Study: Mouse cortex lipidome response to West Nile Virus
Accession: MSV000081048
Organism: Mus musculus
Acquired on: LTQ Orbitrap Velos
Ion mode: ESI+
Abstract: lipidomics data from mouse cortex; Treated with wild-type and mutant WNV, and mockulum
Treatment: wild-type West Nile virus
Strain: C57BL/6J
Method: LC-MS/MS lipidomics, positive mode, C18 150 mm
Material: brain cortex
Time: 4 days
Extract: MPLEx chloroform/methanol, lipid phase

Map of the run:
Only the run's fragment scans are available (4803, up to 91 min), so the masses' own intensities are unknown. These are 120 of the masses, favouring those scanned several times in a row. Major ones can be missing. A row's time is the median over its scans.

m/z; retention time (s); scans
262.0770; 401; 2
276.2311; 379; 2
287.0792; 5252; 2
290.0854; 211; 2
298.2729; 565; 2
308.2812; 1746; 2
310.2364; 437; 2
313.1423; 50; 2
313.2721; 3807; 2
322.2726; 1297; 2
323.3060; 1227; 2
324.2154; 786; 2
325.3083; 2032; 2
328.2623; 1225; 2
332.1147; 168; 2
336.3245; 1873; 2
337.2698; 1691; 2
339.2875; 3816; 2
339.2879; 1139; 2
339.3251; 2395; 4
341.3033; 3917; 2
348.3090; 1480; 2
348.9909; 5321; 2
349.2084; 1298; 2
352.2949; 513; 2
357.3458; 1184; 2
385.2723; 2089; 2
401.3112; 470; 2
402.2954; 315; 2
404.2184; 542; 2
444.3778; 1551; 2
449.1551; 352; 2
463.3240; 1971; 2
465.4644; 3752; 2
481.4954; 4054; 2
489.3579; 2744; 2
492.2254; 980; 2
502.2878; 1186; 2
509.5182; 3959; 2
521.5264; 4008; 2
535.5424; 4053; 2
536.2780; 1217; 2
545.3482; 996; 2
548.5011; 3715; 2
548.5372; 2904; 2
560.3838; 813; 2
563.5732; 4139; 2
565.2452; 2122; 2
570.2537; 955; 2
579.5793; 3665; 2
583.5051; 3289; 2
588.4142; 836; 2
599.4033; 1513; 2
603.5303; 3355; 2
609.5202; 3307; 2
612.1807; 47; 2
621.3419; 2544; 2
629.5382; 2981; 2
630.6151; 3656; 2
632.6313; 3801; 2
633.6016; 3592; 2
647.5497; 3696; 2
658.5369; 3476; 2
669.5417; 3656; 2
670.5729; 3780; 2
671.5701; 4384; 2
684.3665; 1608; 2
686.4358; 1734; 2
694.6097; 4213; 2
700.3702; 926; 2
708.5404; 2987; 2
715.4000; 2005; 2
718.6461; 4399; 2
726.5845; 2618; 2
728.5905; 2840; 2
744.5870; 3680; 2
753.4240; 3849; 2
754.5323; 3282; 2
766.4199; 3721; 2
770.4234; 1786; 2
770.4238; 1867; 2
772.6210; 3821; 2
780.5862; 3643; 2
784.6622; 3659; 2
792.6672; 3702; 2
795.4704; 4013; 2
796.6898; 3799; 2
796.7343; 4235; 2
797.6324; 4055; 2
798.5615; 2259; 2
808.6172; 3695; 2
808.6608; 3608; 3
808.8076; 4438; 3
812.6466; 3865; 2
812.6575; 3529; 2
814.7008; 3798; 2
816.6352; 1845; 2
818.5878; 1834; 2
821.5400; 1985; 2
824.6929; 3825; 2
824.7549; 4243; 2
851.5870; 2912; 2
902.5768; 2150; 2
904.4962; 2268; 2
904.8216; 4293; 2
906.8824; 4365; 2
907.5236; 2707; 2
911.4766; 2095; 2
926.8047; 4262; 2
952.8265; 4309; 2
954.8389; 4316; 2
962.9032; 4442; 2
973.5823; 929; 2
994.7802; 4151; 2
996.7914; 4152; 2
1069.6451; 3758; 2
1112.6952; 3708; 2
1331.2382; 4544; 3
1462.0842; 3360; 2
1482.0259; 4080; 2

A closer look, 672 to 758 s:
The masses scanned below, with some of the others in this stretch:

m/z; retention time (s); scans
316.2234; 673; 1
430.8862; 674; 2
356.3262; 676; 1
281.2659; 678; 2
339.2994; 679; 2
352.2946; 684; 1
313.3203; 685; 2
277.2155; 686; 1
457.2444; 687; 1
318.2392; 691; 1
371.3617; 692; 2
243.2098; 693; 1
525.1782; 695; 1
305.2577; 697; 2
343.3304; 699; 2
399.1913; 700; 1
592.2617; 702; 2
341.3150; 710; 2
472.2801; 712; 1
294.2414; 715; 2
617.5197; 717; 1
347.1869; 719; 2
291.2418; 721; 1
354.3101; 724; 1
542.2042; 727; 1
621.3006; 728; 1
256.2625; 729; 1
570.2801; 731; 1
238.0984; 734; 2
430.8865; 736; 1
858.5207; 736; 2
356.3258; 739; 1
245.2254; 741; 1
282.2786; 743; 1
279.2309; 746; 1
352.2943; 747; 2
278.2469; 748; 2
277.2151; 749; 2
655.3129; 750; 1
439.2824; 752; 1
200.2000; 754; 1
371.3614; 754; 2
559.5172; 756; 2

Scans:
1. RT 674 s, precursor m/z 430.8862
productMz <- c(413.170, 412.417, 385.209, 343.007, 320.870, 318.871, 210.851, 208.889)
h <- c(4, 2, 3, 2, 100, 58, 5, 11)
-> Likely inorganic or metal-containing ion. This scan alone may not settle the call.

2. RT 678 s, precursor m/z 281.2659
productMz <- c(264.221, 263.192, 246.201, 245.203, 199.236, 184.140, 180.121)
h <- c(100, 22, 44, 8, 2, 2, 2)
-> Best ion formula, uncertain: C18H34NO+. The selected precursor is its M+1 isotope peak.

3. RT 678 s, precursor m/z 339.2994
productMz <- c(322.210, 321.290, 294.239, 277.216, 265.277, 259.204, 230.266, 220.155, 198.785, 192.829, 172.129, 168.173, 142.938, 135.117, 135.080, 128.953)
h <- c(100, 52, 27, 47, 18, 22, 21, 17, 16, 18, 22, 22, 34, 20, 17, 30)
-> Ion formula C20H39N2O2+; adduct and structure open. This scan alone may not settle the call.

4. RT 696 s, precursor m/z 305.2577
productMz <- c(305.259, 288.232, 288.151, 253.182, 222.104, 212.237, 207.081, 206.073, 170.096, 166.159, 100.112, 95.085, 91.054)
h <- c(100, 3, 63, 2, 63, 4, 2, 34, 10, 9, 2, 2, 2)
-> Ion formula C19H33N2O+; adduct and structure open. This scan alone may not settle the call.

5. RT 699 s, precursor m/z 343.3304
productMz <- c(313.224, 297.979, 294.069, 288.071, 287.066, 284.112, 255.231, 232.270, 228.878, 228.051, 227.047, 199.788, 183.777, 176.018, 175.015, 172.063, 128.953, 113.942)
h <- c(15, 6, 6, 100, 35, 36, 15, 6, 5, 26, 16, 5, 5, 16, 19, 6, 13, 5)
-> Best ion formula, uncertain: C20H43N2O2+. This scan alone may not settle the call. Some main peaks are unassigned, so the spectrum may be mixed.

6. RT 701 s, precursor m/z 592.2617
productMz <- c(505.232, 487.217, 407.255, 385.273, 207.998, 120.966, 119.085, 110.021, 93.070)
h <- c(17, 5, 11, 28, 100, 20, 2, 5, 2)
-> Likely the lipid LPS 22:6 (C28H44NO9P, [M+Na]+).
Peaks:
  110.021 = C3H5NNaO2+
  207.998 = C3H8NNaO6P+
  385.273 = C25H37O3+

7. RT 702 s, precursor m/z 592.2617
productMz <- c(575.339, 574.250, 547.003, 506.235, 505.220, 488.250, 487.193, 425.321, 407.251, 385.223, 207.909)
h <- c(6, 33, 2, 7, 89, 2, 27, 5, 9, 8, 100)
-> Ion formula C28H44NNaO9P+; adduct and structure open. This scan alone may not settle the call.

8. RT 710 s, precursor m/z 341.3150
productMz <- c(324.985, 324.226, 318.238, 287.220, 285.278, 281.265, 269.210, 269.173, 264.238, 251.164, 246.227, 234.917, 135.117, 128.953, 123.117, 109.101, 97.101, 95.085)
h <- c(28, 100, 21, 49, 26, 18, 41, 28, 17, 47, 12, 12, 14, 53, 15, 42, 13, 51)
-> By mass alone: 135.117 C10H15+, 123.117 C9H15+, 109.101 C8H13+, 97.101 C7H13+, 95.085 C7H11+.

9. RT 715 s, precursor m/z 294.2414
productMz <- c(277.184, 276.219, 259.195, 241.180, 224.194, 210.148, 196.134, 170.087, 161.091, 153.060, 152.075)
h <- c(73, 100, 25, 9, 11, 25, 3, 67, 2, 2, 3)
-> Ion formula C18H32NO2+; adduct and structure open. This scan alone may not settle the call. Some main peaks are unassigned, so the spectrum may be mixed.

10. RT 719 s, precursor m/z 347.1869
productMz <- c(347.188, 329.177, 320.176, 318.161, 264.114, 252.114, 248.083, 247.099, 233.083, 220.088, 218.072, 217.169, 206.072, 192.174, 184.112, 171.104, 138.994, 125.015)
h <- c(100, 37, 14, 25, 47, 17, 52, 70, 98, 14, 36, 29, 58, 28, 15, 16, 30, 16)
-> C20H28ClN2O+; most likely C20H27ClN2O as [M+H]+. No structure assigned.
Peaks:
  125.015 = C7H6Cl+
  138.994 = C7H4ClO+
  171.104 = C12H13N+•
  184.112 = C13H14N+
  192.174 = C13H22N+
  206.072 = C12H13ClN+
  217.169 = C14H21N2+
  218.072 = C13H13ClN+
  220.088 = C13H15ClN+
  233.083 = C13H14ClN2+
  247.099 = C14H16ClN2+
  248.083 = C14H15ClNO+
  252.114 = C14H19ClNO+
  264.114 = C15H19ClNO+
  318.161 = C19H25ClNO+
  320.176 = C19H27ClNO+
  329.177 = C20H26ClN2+
  347.188 = C20H28ClN2O+ precursor

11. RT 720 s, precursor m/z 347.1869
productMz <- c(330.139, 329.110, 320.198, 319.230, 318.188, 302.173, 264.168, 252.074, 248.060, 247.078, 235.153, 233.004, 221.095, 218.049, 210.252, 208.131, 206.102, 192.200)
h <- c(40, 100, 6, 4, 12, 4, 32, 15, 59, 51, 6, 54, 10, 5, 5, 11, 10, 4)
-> Ion formula C20H28ClN2O+; adduct and structure open. This scan alone may not settle the call. Some main peaks are unassigned, so the spectrum may be mixed.

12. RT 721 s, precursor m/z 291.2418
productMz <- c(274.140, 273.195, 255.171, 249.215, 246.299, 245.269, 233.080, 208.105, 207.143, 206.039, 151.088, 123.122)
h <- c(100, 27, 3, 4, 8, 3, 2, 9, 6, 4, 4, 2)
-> Ion formula C18H31N2O+; adduct and structure open. This scan alone may not settle the call. Some main peaks are unassigned, so the spectrum may be mixed.

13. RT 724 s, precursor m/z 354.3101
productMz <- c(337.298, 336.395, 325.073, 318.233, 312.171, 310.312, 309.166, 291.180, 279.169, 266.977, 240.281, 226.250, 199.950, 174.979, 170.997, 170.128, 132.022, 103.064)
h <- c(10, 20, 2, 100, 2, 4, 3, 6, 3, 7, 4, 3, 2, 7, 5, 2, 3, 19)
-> Likely siloxane background ion. This scan alone may not settle the call.

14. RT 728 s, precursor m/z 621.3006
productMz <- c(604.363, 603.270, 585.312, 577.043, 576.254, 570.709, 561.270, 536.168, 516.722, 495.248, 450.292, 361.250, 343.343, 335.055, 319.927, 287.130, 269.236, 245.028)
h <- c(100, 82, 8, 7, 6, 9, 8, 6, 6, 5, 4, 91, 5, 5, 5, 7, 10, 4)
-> Best ion formula, uncertain: C29H50O12P+. This scan alone may not settle the call. Some main peaks are unassigned, so the spectrum may be mixed.

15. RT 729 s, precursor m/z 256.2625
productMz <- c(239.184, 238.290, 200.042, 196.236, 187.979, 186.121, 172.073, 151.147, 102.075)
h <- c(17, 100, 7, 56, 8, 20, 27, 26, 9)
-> Best ion formula, uncertain: C16H34NO+. Some main peaks are unassigned, so the spectrum may be mixed.

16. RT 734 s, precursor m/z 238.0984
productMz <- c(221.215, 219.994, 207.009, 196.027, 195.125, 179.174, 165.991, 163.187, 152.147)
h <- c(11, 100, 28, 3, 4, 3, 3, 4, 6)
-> Ion formula C13H17ClNO+; adduct and structure open. This scan alone may not settle the call. Some main peaks are unassigned, so the spectrum may be mixed.

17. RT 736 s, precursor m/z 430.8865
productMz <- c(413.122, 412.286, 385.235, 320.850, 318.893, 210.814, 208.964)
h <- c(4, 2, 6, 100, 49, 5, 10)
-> Likely inorganic or metal-containing ion. This scan alone may not settle the call.

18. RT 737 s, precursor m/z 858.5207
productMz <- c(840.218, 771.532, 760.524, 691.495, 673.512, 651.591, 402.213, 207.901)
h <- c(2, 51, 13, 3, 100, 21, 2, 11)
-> Ion formula C46H78NNaO10P+; adduct and structure open. This scan alone may not settle the call.

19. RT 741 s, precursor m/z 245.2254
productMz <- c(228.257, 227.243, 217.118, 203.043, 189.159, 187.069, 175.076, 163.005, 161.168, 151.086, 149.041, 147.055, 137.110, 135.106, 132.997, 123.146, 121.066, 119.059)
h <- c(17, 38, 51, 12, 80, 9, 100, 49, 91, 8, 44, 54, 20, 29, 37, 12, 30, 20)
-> Ion formula C18H29+; adduct and structure open. This scan alone may not settle the call. Some main peaks are unassigned, so the spectrum may be mixed.

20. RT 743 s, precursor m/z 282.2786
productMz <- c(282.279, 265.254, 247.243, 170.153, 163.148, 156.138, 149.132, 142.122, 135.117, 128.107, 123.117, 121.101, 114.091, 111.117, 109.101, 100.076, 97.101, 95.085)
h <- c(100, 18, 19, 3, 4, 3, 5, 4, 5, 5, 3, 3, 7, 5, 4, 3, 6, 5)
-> Ion formula C18H36NO+; adduct and structure open. Likely class: Fatty Acyls.
Peaks:
  95.085 = C7H11+
  97.101 = C7H13+
  100.076 = C5H10NO+
  109.101 = C8H13+
  111.117 = C8H15+
  114.091 = C6H12NO+
  121.101 = C9H13+
  123.117 = C9H15+
  128.107 = C7H14NO+
  135.117 = C10H15+
  142.122 = C8H16NO+
  149.132 = C11H17+
  156.138 = C9H18NO+
  170.153 = C10H20NO+
  282.279 = C18H36NO+ precursor

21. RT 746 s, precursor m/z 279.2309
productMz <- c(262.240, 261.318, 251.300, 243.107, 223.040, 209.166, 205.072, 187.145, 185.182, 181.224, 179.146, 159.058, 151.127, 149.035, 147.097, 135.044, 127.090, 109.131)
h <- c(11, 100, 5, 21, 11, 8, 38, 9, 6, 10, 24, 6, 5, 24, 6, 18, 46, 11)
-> Ion formula C18H31O2+; adduct and structure open. This scan alone may not settle the call. Some main peaks are unassigned, so the spectrum may be mixed.

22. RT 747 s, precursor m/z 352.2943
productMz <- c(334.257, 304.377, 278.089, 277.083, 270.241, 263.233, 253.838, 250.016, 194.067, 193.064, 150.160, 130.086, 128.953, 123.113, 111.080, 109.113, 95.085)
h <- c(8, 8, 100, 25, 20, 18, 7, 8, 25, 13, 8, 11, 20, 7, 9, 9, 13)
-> By mass alone: 130.086 C6H12NO2+, 111.080 C7H11O+, 95.085 C7H11+.

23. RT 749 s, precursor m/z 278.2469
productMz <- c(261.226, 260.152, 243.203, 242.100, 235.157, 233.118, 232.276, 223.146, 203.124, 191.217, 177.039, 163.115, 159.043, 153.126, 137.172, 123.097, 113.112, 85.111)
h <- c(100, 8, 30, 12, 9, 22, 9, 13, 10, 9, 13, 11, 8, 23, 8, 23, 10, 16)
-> Ion formula C18H32NO+; adduct and structure open. This scan alone may not settle the call. Some main peaks are unassigned, so the spectrum may be mixed.

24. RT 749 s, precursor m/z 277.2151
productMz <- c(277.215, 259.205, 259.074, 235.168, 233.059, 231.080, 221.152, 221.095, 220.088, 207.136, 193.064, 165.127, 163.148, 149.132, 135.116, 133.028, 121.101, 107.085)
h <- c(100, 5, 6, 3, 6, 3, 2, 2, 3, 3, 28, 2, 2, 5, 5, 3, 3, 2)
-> C18H29O2+; most likely C18H28O2 as [M+H]+. No structure assigned.

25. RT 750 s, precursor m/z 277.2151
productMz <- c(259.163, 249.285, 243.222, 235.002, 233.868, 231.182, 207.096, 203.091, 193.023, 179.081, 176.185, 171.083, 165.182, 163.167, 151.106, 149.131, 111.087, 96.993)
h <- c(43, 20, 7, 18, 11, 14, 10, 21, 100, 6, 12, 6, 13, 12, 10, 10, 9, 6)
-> Ion formula C18H29O2+; adduct and structure open. This scan alone may not settle the call. Some main peaks are unassigned, so the spectrum may be mixed.

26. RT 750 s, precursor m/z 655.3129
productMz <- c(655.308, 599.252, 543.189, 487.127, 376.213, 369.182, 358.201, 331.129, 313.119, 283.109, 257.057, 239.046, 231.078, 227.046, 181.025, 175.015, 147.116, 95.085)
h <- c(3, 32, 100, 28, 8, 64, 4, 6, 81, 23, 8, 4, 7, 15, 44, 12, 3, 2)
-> Losses from the precursor: C4H8 to 599.252. Ranked ion formulas (unconfirmed): C40H44N2NaO5+ 0.16.

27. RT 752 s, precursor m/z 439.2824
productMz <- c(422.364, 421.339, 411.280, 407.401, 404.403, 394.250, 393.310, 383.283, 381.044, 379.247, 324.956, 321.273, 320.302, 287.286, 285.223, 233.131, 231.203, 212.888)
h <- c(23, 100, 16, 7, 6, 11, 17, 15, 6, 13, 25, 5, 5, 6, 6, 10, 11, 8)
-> Best ion formula, uncertain: C28H39O4+. This scan alone may not settle the call. Some main peaks are unassigned, so the spectrum may be mixed.

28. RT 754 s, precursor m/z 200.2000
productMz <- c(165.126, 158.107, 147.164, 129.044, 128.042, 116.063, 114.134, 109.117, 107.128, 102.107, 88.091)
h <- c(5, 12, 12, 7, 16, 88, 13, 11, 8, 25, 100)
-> Best ion formula, uncertain: C12H26NO+. Some main peaks are unassigned, so the spectrum may be mixed.

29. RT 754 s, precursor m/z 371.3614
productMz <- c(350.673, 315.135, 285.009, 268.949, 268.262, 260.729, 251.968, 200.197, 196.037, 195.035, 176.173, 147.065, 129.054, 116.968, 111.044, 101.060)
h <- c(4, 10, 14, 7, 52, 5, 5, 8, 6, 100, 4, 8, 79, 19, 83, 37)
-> Best ion formula, uncertain: C22H47N2O2+. Some main peaks are unassigned, so the spectrum may be mixed.

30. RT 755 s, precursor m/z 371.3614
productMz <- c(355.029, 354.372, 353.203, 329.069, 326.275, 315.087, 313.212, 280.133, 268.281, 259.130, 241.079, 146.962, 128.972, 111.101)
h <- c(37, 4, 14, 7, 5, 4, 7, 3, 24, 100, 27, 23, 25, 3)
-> Best ion formula, uncertain: C22H47N2O2+. This scan alone may not settle the call. Some main peaks are unassigned, so the spectrum may be mixed.

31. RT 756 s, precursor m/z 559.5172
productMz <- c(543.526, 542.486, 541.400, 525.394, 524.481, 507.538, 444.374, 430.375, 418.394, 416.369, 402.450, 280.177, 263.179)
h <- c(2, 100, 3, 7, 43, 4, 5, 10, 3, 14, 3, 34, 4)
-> Best ion formula, uncertain: C36H67N2O2+.

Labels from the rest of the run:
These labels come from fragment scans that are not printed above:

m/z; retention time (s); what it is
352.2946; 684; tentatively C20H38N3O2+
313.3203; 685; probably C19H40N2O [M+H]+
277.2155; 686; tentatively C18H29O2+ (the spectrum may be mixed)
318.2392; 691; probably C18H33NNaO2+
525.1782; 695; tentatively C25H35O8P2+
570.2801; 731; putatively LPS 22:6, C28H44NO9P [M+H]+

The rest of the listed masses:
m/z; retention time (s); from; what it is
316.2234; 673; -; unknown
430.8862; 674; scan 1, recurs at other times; probably an inorganic or metal-containing ion (perhaps background, or a peak's tail)
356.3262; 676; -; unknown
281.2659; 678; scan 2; perhaps an isotope peak of C18H34NO+
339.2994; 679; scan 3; probably C20H39N2O2+
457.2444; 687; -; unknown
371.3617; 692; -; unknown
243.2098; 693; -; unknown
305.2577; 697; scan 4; probably C19H33N2O+
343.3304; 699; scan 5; tentatively C20H43N2O2+ (the spectrum may be mixed)
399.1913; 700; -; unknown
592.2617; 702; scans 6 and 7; likely LPS 22:6, C28H44NO9P [M+Na]+
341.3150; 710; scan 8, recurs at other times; unknown (perhaps background, or a peak's tail)
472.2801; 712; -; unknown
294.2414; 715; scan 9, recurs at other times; probably C18H32NO2+ (the spectrum may be mixed) (perhaps background, or a peak's tail)
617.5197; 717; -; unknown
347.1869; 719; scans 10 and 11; probably C20H27ClN2O [M+H]+
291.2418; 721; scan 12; probably C18H31N2O+ (the spectrum may be mixed)
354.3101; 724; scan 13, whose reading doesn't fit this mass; unknown
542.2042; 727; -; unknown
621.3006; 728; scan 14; tentatively C29H50O12P+ (the spectrum may be mixed)
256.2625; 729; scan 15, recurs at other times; tentatively C16H34NO+ (the spectrum may be mixed) (perhaps background, or a peak's tail)
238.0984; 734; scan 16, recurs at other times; probably C13H17ClNO+ (the spectrum may be mixed) (perhaps background, or a peak's tail)
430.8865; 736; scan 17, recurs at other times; probably an inorganic or metal-containing ion (perhaps background, or a peak's tail)
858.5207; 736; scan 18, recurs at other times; probably C46H78NNaO10P+ (perhaps background, or a peak's tail)
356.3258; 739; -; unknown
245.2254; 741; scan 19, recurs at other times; probably C18H29+ (the spectrum may be mixed) (perhaps background, or a peak's tail)
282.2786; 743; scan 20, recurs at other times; C18H36NO+ (perhaps background, or a peak's tail)
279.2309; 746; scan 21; probably C18H31O2+ (the spectrum may be mixed)
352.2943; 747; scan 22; unknown
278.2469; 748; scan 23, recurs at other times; probably C18H32NO+ (the spectrum may be mixed) (perhaps background, or a peak's tail)
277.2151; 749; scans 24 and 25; probably C18H28O2 [M+H]+
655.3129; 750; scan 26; unknown
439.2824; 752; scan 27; tentatively C28H39O4+ (the spectrum may be mixed)
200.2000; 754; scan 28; tentatively C12H26NO+ (the spectrum may be mixed)
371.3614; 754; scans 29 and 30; tentatively C22H47N2O2+ (the spectrum may be mixed)
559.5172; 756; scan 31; tentatively C36H67N2O2+